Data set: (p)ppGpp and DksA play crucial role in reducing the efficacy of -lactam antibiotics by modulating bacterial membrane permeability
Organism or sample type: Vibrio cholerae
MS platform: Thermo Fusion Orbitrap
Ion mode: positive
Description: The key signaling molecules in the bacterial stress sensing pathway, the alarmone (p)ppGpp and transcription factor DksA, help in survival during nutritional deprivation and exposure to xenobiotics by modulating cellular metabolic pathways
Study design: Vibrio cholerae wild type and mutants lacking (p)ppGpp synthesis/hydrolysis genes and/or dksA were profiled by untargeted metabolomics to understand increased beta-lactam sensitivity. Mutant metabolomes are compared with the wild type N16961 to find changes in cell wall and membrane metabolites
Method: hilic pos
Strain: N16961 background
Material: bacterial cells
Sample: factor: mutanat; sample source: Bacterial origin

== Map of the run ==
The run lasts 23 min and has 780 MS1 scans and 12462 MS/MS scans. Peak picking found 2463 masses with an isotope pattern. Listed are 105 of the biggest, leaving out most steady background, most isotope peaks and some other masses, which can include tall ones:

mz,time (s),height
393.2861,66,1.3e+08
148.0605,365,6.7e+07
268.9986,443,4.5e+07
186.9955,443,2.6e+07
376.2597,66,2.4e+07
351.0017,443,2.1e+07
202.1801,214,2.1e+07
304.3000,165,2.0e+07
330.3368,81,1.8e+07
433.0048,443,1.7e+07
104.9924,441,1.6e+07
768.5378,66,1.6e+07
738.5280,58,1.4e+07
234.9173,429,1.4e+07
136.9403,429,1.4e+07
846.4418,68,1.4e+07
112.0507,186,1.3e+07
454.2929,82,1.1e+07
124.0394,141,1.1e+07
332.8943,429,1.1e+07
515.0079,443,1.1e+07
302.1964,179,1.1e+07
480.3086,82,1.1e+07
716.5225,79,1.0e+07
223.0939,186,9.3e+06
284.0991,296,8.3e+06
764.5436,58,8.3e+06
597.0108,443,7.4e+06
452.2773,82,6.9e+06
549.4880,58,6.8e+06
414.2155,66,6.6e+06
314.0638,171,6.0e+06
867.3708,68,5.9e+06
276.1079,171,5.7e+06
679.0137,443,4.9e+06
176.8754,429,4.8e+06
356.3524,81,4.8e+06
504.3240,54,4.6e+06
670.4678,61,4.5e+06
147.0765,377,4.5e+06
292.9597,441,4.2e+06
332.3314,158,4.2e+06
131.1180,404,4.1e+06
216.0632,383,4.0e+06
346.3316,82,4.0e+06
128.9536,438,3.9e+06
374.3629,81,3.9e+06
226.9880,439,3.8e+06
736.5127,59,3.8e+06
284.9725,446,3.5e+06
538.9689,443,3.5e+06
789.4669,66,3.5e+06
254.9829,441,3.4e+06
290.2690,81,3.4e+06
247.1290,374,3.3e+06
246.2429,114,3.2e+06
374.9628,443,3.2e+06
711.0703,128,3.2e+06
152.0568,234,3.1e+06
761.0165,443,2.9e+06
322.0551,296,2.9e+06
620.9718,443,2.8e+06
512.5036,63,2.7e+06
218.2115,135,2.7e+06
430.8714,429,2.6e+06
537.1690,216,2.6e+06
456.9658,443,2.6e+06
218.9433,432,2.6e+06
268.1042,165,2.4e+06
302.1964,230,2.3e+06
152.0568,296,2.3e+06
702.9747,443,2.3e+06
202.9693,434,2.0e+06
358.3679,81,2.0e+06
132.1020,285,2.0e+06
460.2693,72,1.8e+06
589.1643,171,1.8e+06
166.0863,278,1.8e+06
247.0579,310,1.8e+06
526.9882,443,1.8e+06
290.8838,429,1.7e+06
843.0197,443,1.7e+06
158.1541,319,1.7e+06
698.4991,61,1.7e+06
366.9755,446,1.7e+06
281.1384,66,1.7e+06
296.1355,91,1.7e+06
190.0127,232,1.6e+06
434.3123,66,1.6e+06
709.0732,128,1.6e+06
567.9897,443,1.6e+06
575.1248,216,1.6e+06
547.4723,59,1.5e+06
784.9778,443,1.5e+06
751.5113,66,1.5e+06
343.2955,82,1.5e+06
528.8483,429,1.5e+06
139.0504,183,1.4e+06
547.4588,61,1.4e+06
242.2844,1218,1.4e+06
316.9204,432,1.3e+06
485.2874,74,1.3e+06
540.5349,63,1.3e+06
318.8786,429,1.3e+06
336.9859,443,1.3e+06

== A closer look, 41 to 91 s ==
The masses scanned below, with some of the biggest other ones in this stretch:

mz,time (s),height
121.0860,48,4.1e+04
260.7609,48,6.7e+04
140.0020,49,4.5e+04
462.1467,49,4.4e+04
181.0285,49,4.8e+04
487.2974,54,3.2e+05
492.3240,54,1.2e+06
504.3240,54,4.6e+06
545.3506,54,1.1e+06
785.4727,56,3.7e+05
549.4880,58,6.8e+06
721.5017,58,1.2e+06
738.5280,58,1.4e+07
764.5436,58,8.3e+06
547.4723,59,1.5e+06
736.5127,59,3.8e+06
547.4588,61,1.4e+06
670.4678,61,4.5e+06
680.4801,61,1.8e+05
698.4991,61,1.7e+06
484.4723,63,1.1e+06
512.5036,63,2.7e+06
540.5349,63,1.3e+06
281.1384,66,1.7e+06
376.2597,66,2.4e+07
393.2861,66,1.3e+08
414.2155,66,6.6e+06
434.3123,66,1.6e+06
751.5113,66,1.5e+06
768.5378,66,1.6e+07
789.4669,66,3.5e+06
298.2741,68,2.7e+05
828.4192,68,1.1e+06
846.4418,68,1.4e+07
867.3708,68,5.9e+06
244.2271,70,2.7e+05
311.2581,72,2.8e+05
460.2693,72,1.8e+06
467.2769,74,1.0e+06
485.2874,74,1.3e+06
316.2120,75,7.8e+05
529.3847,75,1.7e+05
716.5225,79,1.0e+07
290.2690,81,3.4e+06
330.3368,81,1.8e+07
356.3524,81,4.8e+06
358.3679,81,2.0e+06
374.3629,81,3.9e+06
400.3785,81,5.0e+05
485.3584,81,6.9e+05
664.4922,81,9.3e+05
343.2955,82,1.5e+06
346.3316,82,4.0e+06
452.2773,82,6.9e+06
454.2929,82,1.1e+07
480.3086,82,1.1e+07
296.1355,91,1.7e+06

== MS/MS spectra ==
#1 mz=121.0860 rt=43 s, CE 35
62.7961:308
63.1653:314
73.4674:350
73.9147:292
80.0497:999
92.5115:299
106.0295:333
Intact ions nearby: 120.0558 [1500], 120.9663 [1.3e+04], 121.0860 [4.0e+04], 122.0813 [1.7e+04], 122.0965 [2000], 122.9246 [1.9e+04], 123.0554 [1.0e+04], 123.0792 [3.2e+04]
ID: Ion formula probably C5H13O3+. Some main peaks are unassigned, so the spectrum may be mixed.

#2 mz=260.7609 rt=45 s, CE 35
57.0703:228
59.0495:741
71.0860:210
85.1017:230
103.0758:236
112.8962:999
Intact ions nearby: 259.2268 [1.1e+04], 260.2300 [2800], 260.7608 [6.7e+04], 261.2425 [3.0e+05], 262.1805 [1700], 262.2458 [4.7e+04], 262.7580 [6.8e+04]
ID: Formula: undetermined. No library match. The spectrum may be mixed.

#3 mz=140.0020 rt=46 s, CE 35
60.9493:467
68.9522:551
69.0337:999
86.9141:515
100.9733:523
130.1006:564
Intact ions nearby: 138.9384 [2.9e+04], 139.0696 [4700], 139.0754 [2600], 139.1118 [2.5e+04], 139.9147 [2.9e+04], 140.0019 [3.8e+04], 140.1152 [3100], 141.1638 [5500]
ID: Reads as inorganic or metal-containing ion.

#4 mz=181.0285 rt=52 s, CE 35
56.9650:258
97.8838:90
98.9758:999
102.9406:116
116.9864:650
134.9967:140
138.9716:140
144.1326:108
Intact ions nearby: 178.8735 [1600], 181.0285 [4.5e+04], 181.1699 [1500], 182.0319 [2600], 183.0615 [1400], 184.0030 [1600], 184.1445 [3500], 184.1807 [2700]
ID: Reads as inorganic or metal-containing ion.

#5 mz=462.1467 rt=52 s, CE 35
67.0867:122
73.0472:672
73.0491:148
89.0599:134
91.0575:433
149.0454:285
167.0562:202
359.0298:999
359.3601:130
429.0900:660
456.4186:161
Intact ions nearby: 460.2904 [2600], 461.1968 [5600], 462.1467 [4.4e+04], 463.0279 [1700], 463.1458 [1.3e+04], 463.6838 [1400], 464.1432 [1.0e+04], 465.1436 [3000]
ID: Reads as siloxane background ion.

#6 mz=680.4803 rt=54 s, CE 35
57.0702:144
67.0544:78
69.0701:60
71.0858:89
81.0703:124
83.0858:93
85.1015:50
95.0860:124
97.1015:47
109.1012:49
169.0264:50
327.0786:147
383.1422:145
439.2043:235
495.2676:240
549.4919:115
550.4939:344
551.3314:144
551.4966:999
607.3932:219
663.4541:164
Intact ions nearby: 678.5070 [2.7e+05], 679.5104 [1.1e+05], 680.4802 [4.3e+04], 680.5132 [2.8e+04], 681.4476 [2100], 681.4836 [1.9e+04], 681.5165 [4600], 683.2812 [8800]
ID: Ion formula probably C42H67NO4P+. A better scan would help confirm this.
Assigned peaks: 57.0702 = C4H9+; 67.0544 = C5H7+; 69.0701 = C5H9+; 71.0858 = C5H11+; 81.0703 = C6H9+; 83.0858 = C6H11+; 85.1015 = C6H13+; 95.0860 = C7H11+; 97.1015 = C7H13+; 109.1012 = C8H13+; 327.0786 = C18H16O4P+; 383.1422 = C22H24O4P+; 439.2043 = C26H32O4P+; 495.2676 = C30H40O4P+; 551.3314 = C34H48O4P+; 607.3932 = C38H56O4P+ (loss of C4H11N); 663.4541 = C42H64O4P+ (loss of NH3)

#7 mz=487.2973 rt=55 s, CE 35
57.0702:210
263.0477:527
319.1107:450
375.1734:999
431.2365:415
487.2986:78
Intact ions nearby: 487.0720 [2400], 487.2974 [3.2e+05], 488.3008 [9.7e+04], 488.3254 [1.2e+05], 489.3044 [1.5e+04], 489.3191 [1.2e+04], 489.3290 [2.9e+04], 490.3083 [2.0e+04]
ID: Tentatively CC(C)(C)c1cc2c(c(C(C)(C)C)c1)OP(=O)(O)Oc1c(cc(C(C)(C)C)cc1C(C)(C)C)C2 (C29H43O4P, [M+H]+). Class: Organic phosphoric acids and derivatives.
Assigned peaks: 57.0702 = C4H9+; 263.0477 = C13H12O4P+; 319.1107 = C17H20O4P+; 375.1734 = C21H28O4P+; 431.2365 = C25H36O4P+ (loss of C4H8); 487.2986 = C29H44O4P+ (precursor)
Chance of each structure for C29H43O4P [M+H]+: CC(C)(C)c1cc2c(c(C(C)(C)C)c1)OP(=O)(O)Oc1c(cc(C(C)(C)C)cc1C(C)(C)C)C2 54%; CC(C)(C)c1ccc2c(C(C)(C)C)c1Cc1c(C(C)(C)C)ccc(c1C(C)(C)C)OP(=O)(O)O2 4%; COP1(=O)Oc2c(cc(C(C)(C)C)cc2C(C)(C)C)-c2cc(C(C)(C)C)cc(C(C)(C)C)c2O1 4%; CC(C)(C)c1cc2c(c(C(C)(C)C)c1)Cc1c(cc(C(C)(C)C)cc1C(C)(C)C)OP(=O)(O)O2 4%; not listed 34%

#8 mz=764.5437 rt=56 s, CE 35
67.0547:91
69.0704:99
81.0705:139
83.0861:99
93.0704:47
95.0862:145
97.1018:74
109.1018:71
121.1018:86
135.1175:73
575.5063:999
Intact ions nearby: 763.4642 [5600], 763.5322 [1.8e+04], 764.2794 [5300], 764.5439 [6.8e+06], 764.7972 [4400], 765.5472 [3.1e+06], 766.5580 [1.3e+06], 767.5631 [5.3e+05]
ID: PG 34:2, C40H75O10P, [M+NH4]+; phosphatidylglycerol (or its isomer BMP) by its class-specific fragments.
Assigned peaks: 67.0547 = C5H7+; 69.0704 = C5H9+; 81.0705 = C6H9+; 83.0861 = C6H11+; 93.0704 = C7H9+; 95.0862 = C7H11+; 97.1018 = C7H13+; 109.1018 = C8H13+; 121.1018 = C9H13+; 135.1175 = C10H15+; 575.5063 = C37H67O4+

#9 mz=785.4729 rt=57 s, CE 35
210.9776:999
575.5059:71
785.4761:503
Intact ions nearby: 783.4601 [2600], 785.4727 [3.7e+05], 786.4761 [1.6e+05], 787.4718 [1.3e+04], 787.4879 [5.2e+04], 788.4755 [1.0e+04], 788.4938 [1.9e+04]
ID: Appears at about the same time as scan 8, and together they fit one molecule, C40H75O10P, as [M+NH4]+ there and [M+K]+ here. So this ion is probably C40H75KO10P+.
Assigned peaks: 210.9776 = C3H9KO6P+; 575.5059 = C37H67O4+; 785.4761 = C40H75KO10P+ (precursor)

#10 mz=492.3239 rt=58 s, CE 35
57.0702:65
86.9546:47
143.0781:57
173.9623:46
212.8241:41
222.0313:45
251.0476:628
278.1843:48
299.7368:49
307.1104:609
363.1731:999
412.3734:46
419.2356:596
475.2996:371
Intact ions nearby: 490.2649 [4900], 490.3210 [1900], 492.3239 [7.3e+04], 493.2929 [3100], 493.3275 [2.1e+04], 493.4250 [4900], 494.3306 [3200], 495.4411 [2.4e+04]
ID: Tentatively bis(2,4-ditert-butylphenyl) hydrogen phosphate, CC(C)(C)c1ccc(OP(=O)(O)Oc2ccc(C(C)(C)C)cc2C(C)(C)C)c(C(C)(C)C)c1 (C28H43O4P, [M+NH4]+). Class: Organic phosphoric acids and derivatives.
Assigned peaks: 57.0702 = C4H9+; 251.0476 = C12H12O4P+; 307.1104 = C16H20O4P+; 363.1731 = C20H28O4P+; 419.2356 = C24H36O4P+ (loss of C4H11N); 475.2996 = C28H44O4P+ (loss of NH3)
Chance of each structure for C28H43O4P [M+NH4]+: bis(2,4-ditert-butylphenyl) hydrogen phosphate, CC(C)(C)c1ccc(OP(=O)(O)Oc2ccc(C(C)(C)C)cc2C(C)(C)C)c(C(C)(C)C)c1 63%; bis(2,6-ditert-butylphenyl) hydrogen phosphate, CC(C)(C)c1cccc(C(C)(C)C)c1OP(=O)(O)Oc1c(C(C)(C)C)cccc1C(C)(C)C 4%; bis(3,5-ditert-butylphenyl) hydrogen phosphate, CC(C)(C)c1cc(OP(=O)(O)Oc2cc(C(C)(C)C)cc(C(C)(C)C)c2)cc(C(C)(C)C)c1 3%; not listed 30%

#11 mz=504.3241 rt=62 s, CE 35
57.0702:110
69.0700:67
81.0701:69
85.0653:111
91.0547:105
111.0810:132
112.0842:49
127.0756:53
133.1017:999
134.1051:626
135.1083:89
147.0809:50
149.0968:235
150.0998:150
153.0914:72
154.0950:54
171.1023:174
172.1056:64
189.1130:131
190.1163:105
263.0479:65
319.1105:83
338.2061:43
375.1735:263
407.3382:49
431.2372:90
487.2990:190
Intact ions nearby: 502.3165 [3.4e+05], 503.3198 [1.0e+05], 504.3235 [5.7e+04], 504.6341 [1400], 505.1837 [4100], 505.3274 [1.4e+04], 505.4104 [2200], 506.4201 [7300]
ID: Appears at about the same time as scan 7, and together they fit one molecule, C29H43O4P, as [M+H]+ there and [M+NH4]+ here. From this scan alone: Tentatively CCCc1ccc(C2OC(C(O)CO)C3OC(c4ccc(CCC)cc4)OC(CCC)C3O2)cc1 (C29H40O6, [M+NH4]+). What was isolated is the M+2 isotope of that ion.

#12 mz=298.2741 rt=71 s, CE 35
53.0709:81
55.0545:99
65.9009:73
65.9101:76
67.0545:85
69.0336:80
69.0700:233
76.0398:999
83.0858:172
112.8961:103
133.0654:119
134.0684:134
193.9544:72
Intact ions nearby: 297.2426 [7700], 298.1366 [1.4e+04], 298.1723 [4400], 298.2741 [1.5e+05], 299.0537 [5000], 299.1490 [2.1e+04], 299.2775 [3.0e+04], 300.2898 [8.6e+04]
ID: Ion formula C18H36NO2+; adduct and structure open. Class: Carboxylic acids and derivatives.
Assigned peaks: 55.0545 = C4H7+; 67.0545 = C5H7+; 69.0336 = C4H5O+; 69.0700 = C5H9+; 76.0398 = C2H6NO2+; 83.0858 = C6H11+

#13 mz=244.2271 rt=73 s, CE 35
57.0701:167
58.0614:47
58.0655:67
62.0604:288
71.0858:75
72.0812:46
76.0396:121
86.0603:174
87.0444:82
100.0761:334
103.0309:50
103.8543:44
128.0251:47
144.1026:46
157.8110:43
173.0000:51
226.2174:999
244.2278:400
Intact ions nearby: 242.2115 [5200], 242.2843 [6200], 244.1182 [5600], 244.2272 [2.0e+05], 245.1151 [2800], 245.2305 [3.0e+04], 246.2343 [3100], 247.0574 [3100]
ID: Ion C14H30NO2+, likely [M+H]+ of C14H29NO2; structure open.
Assigned peaks: 57.0701 = C4H9+; 58.0655 = C3H8N+; 62.0604 = C2H8NO+; 71.0858 = C5H11+; 72.0812 = C4H10N+; 76.0396 = C2H6NO2+; 86.0603 = C4H8NO+; 87.0444 = C4H7O2+; 100.0761 = C5H10NO+; 144.1026 = C7H14NO2+; 226.2174 = C14H28NO+ (loss of H2O); 244.2278 = C14H30NO2+ (precursor)

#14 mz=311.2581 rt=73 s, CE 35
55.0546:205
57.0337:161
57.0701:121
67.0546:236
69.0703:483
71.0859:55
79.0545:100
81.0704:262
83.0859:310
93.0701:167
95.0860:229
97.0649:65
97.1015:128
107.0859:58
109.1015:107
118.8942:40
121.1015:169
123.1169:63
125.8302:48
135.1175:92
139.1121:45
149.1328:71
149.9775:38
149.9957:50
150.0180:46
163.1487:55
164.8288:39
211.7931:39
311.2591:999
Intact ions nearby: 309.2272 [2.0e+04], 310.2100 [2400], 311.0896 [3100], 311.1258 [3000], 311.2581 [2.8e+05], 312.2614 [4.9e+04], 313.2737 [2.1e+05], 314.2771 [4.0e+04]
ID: Ion formula C19H35O3+; adduct and structure open. Class: Glycerolipids.
Assigned peaks: 55.0546 = C4H7+; 57.0337 = C3H5O+; 57.0701 = C4H9+; 67.0546 = C5H7+; 69.0703 = C5H9+; 71.0859 = C5H11+; 79.0545 = C6H7+; 81.0704 = C6H9+; 83.0859 = C6H11+; 93.0701 = C7H9+; 95.0860 = C7H11+; 97.0649 = C6H9O+; 97.1015 = C7H13+; 107.0859 = C8H11+; 109.1015 = C8H13+; 121.1015 = C9H13+; 123.1169 = C9H15+; 135.1175 = C10H15+; 139.1121 = C9H15O+; 149.1328 = C11H17+; 163.1487 = C12H19+; 311.2591 = C19H35O3+ (precursor)

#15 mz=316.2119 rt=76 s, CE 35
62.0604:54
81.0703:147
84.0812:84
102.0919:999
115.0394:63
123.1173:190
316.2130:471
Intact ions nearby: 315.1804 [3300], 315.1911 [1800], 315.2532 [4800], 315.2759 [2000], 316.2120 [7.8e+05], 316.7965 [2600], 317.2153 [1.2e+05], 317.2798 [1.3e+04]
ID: Ion C16H30NO5+, likely [M+H]+ of C16H29NO5; structure open. Class: Fatty Acyls.
Assigned peaks: 62.0604 = C2H8NO+; 81.0703 = C6H9+; 84.0812 = C5H10N+; 102.0919 = C5H12NO+; 115.0394 = C5H7O3+; 123.1173 = C9H15+; 316.2130 = C16H30NO5+ (precursor)
Chance of each structure for C16H29NO5 [M+H]+: COC(=O)CCC(=O)OCCN1C(C)(C)CC(O)CC1(C)C 11%; CC1(C)CC(OC(=O)CCCC(=O)O)CC(C)(C)N1CCO (in silico) 3%; COC(=O)CCC(=O)OC1CC(C)(C)N(CCO)C(C)(C)C1 (in silico) 3%; not listed 83%

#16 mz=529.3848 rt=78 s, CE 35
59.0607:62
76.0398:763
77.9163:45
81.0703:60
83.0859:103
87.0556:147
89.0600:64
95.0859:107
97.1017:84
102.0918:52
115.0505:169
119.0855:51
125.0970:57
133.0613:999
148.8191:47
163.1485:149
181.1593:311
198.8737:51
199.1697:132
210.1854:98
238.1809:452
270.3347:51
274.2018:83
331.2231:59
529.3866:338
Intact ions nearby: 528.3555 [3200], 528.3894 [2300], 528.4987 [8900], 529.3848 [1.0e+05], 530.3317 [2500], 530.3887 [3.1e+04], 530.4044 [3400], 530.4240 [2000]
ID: Ion C28H53N2O7+, likely [M+H]+ of C28H52N2O7; structure open. Class: Carboxylic acids and derivatives.
Assigned peaks: 59.0607 = C2H7N2+; 76.0398 = C2H6NO2+; 81.0703 = C6H9+; 83.0859 = C6H11+; 87.0556 = C3H7N2O+; 95.0859 = C7H11+; 97.1017 = C7H13+; 102.0918 = C5H12NO+; 115.0505 = C4H7N2O2+; 119.0855 = C9H11+; 125.0970 = C8H13O+; 133.0613 = C4H9N2O3+; 163.1485 = C12H19+; 181.1593 = C12H21O+; 199.1697 = C12H23O2+; 210.1854 = C13H24NO+; 238.1809 = C14H24NO2+; 274.2018 = C14H28NO4+; 331.2231 = C16H31N2O5+; 529.3866 = C28H53N2O7+ (precursor)

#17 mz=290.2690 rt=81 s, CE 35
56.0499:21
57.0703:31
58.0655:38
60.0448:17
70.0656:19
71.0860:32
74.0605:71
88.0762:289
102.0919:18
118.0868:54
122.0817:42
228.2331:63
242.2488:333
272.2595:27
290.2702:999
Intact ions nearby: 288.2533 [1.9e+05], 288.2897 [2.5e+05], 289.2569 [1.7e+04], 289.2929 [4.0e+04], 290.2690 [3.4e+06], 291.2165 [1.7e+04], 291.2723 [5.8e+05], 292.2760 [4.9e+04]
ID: Ion formula probably C16H36NO3+.
Assigned peaks: 56.0499 = C3H6N+; 57.0703 = C4H9+; 58.0655 = C3H8N+; 60.0448 = C2H6NO+; 70.0656 = C4H8N+; 71.0860 = C5H11+; 74.0605 = C3H8NO+; 88.0762 = C4H10NO+; 102.0919 = C5H12NO+; 118.0868 = C5H12NO2+; 122.0817 = C4H12NO3+; 228.2331 = C14H30NO+ (loss of C2H6O2); 242.2488 = C15H32NO+ (loss of CH4O2); 272.2595 = C16H34NO2+ (loss of H2O); 290.2702 = C16H36NO3+ (precursor)

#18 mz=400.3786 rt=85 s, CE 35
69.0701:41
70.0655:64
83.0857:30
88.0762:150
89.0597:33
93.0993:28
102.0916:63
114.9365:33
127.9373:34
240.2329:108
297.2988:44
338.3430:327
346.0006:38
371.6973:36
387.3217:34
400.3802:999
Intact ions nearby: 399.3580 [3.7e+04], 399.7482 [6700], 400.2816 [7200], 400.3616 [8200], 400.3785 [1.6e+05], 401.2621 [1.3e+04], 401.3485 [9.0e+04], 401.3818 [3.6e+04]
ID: Ion formula C24H50NO3+; adduct and structure open.
Assigned peaks: 69.0701 = C5H9+; 70.0655 = C4H8N+; 83.0857 = C6H11+; 88.0762 = C4H10NO+; 102.0916 = C5H12NO+; 240.2329 = C15H30NO+; 338.3430 = C22H44NO+ (loss of C2H6O2); 400.3802 = C24H50NO3+ (precursor)
Chance of each structure: CCCCCCCCC=CCCCCCCCCN(CCO)CCOCCO as [M+H]+ 33%; tris(2-hydroxyethyl)-[(Z)-octadec-9-enyl]azanium, CCCCCCCCC=CCCCCCCCC[N+](CCO)(CCO)CCO as [M]+ 4%; not listed 63%

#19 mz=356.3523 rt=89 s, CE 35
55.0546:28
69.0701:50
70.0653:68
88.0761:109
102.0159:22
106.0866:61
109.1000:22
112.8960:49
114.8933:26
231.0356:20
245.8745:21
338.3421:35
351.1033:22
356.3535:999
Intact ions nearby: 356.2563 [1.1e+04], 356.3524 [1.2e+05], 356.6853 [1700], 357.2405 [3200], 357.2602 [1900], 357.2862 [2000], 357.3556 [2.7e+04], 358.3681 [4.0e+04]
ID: Tentatively n-oleyldiethanolamine, CCCCCCCCC=CCCCCCCCCN(CCO)CCO or a related isomer (C22H45NO2, [M+H]+).
Assigned peaks: 55.0546 = C4H7+; 69.0701 = C5H9+; 70.0653 = C4H8N+; 88.0761 = C4H10NO+; 106.0866 = C4H12NO2+; 338.3421 = C22H44NO+ (loss of H2O); 356.3535 = C22H46NO2+ (precursor)

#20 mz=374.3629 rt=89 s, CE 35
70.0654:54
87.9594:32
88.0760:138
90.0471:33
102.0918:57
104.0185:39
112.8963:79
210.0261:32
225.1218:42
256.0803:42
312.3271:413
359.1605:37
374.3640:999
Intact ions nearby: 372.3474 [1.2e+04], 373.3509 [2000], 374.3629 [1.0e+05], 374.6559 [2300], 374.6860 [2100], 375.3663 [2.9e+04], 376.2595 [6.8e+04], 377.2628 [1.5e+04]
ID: Tentatively 2-[hexadecyl-[2-(2-hydroxyethoxy)ethyl]amino]ethanol, CCCCCCCCCCCCCCCCN(CCO)CCOCCO or a related isomer (C22H47NO3, [M+H]+).
Assigned peaks: 70.0654 = C4H8N+; 88.0760 = C4H10NO+; 102.0918 = C5H12NO+; 312.3271 = C20H42NO+ (loss of C2H6O2); 374.3640 = C22H48NO3+ (precursor)

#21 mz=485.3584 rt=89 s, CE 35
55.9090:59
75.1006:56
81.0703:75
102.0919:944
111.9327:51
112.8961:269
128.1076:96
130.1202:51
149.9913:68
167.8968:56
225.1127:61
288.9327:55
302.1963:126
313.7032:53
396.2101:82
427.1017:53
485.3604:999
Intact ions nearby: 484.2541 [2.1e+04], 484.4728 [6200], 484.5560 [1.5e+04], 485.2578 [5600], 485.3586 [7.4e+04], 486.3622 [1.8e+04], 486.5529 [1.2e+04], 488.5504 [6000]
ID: Ion C26H49N2O6+, likely [M+H]+ of C26H48N2O6; structure open.
Assigned peaks: 81.0703 = C6H9+; 102.0919 = C5H12NO+; 128.1076 = C7H14NO+; 225.1127 = C12H17O4+; 485.3604 = C26H49N2O6+ (precursor)
Chance of each structure for C26H48N2O6 [M+H]+: CC1(C)CC(OC(=O)CCC(=O)OC2CC(C)(C)N(CCO)C(C)(C)C2)CC(C)(C)N1CCO 37%; CCON1C(C)(C)CC(OC(=O)CCC(=O)OC2CC(C)(C)N(OCC)C(C)(C)C2)CC1(C)C 11%; not listed 52%

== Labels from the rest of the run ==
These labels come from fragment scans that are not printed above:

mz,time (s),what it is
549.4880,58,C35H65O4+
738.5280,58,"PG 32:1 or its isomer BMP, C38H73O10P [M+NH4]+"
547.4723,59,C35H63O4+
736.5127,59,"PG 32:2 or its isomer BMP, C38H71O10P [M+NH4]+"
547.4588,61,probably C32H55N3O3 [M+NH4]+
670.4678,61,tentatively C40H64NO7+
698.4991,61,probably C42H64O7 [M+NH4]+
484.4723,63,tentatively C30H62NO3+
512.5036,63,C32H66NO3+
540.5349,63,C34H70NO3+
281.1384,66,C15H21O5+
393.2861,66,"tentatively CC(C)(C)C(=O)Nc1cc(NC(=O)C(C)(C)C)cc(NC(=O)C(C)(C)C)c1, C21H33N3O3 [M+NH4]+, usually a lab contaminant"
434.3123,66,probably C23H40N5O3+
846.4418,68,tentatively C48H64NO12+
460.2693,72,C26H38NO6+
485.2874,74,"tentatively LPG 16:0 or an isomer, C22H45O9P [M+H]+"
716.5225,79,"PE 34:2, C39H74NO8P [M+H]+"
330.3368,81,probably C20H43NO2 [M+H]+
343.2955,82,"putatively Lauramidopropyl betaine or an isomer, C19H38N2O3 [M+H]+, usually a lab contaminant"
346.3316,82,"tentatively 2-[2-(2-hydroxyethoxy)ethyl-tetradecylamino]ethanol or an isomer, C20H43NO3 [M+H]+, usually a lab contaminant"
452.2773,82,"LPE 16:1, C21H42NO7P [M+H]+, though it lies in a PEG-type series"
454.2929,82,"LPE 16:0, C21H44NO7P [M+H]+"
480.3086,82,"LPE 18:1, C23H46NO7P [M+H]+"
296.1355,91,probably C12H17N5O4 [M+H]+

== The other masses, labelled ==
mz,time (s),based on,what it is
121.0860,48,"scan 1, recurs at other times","tentatively C5H13O3+ (the spectrum may be mixed) (perhaps background, or a peak's tail)"
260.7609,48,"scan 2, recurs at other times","unassigned (perhaps background, or a peak's tail)"
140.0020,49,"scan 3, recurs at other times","probably an inorganic or metal-containing ion (perhaps background, or a peak's tail)"
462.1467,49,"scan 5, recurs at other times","probably a siloxane background ion (perhaps background, or a peak's tail)"
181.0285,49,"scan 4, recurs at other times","probably an inorganic or metal-containing ion (perhaps background, or a peak's tail)"
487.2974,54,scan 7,"tentatively CC(C)(C)c1cc2c(c(C(C)(C)C)c1)OP(=O)(O)Oc1c(cc(C(C)(C)C)cc1C(C)(C)C)C2, C29H43O4P [M+H]+, usually a lab contaminant"
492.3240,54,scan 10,"tentatively bis(2,4-ditert-butylphenyl) hydrogen phosphate, C28H43O4P [M+NH4]+, usually a lab contaminant"
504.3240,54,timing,"probably [M+NH4]+ of the molecule that gives 487.2974 (C29H43O4P), usually a lab contaminant"
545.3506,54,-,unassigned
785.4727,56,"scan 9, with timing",probably [M+K]+ of the molecule that gives 764.5436 (PG 34:2 or its isomer BMP)
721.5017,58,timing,probably [M+H]+ of the molecule that gives 738.5280 (PG 32:1 or its isomer BMP)
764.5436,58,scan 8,"PG 34:2 or its isomer BMP, C40H75O10P [M+NH4]+"
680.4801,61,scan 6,tentatively C42H67NO4P+
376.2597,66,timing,"probably [M+H]+ of the molecule that gives 393.2861 (C21H33N3O3), usually a lab contaminant"
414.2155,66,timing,"probably [M+K]+ of the molecule that gives 393.2861 (C21H33N3O3), usually a lab contaminant"
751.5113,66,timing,"probably [2M+H]+ of the molecule that gives 393.2861 (C21H33N3O3), usually a lab contaminant"
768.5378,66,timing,"probably [2M+NH4]+ of the molecule that gives 393.2861 (C21H33N3O3), usually a lab contaminant"
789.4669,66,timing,"probably [2M+K]+ of the molecule that gives 393.2861 (C21H33N3O3), usually a lab contaminant"
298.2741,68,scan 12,C18H36NO2+
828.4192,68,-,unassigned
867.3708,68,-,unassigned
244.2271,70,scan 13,probably C14H29NO2 [M+H]+
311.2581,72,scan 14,C19H35O3+
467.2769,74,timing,probably [M+H-H2O]+ of the molecule that gives 485.2874 (tentatively LPG 16:0 or an isomer)
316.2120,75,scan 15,probably C16H29NO5 [M+H]+
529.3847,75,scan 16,probably C28H52N2O7 [M+H]+
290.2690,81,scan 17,tentatively C16H36NO3+
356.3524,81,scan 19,"tentatively n-oleyldiethanolamine or an isomer, C22H45NO2 [M+H]+, usually a lab contaminant"
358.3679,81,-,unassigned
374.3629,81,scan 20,"tentatively 2-[hexadecyl-[2-(2-hydroxyethoxy)ethyl]amino]ethanol or an isomer, C22H47NO3 [M+H]+, usually a lab contaminant"
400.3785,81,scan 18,C24H50NO3+
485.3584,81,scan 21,probably C26H48N2O6 [M+H]+
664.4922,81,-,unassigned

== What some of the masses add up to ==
- At 54 s, 2 masses probably come from one molecule, tentatively CC(C)(C)c1cc2c(c(C(C)(C)C)c1)OP(=O)(O)Oc1c(cc(C(C)(C)C)cc1C(C)(C)C)C2 (C29H43O4P), usually a lab contaminant: 487.2974 [M+H]+ and 504.3240 [M+NH4]+.
- At 58 s, 2 masses probably come from one molecule, PG 34:2 or its isomer BMP (C40H75O10P): 764.5436 [M+NH4]+ and 785.4727 [M+K]+.
- At 58 s, 2 masses probably come from one molecule, PG 32:1 or its isomer BMP (C38H73O10P): 738.5280 [M+NH4]+ and 721.5017 [M+H]+.
- At 66 s, 6 masses probably come from one molecule, tentatively CC(C)(C)C(=O)Nc1cc(NC(=O)C(C)(C)C)cc(NC(=O)C(C)(C)C)c1 (C21H33N3O3), usually a lab contaminant: 393.2861 [M+NH4]+, 376.2597 [M+H]+, 414.2155 [M+K]+, 751.5113 [2M+H]+, 768.5378 [2M+NH4]+ and 789.4669 [2M+K]+.
- At 74 s, 2 masses probably come from one molecule, tentatively LPG 16:0 or an isomer (C22H45O9P): 485.2874 [M+H]+ and 467.2769 [M+H-H2O]+.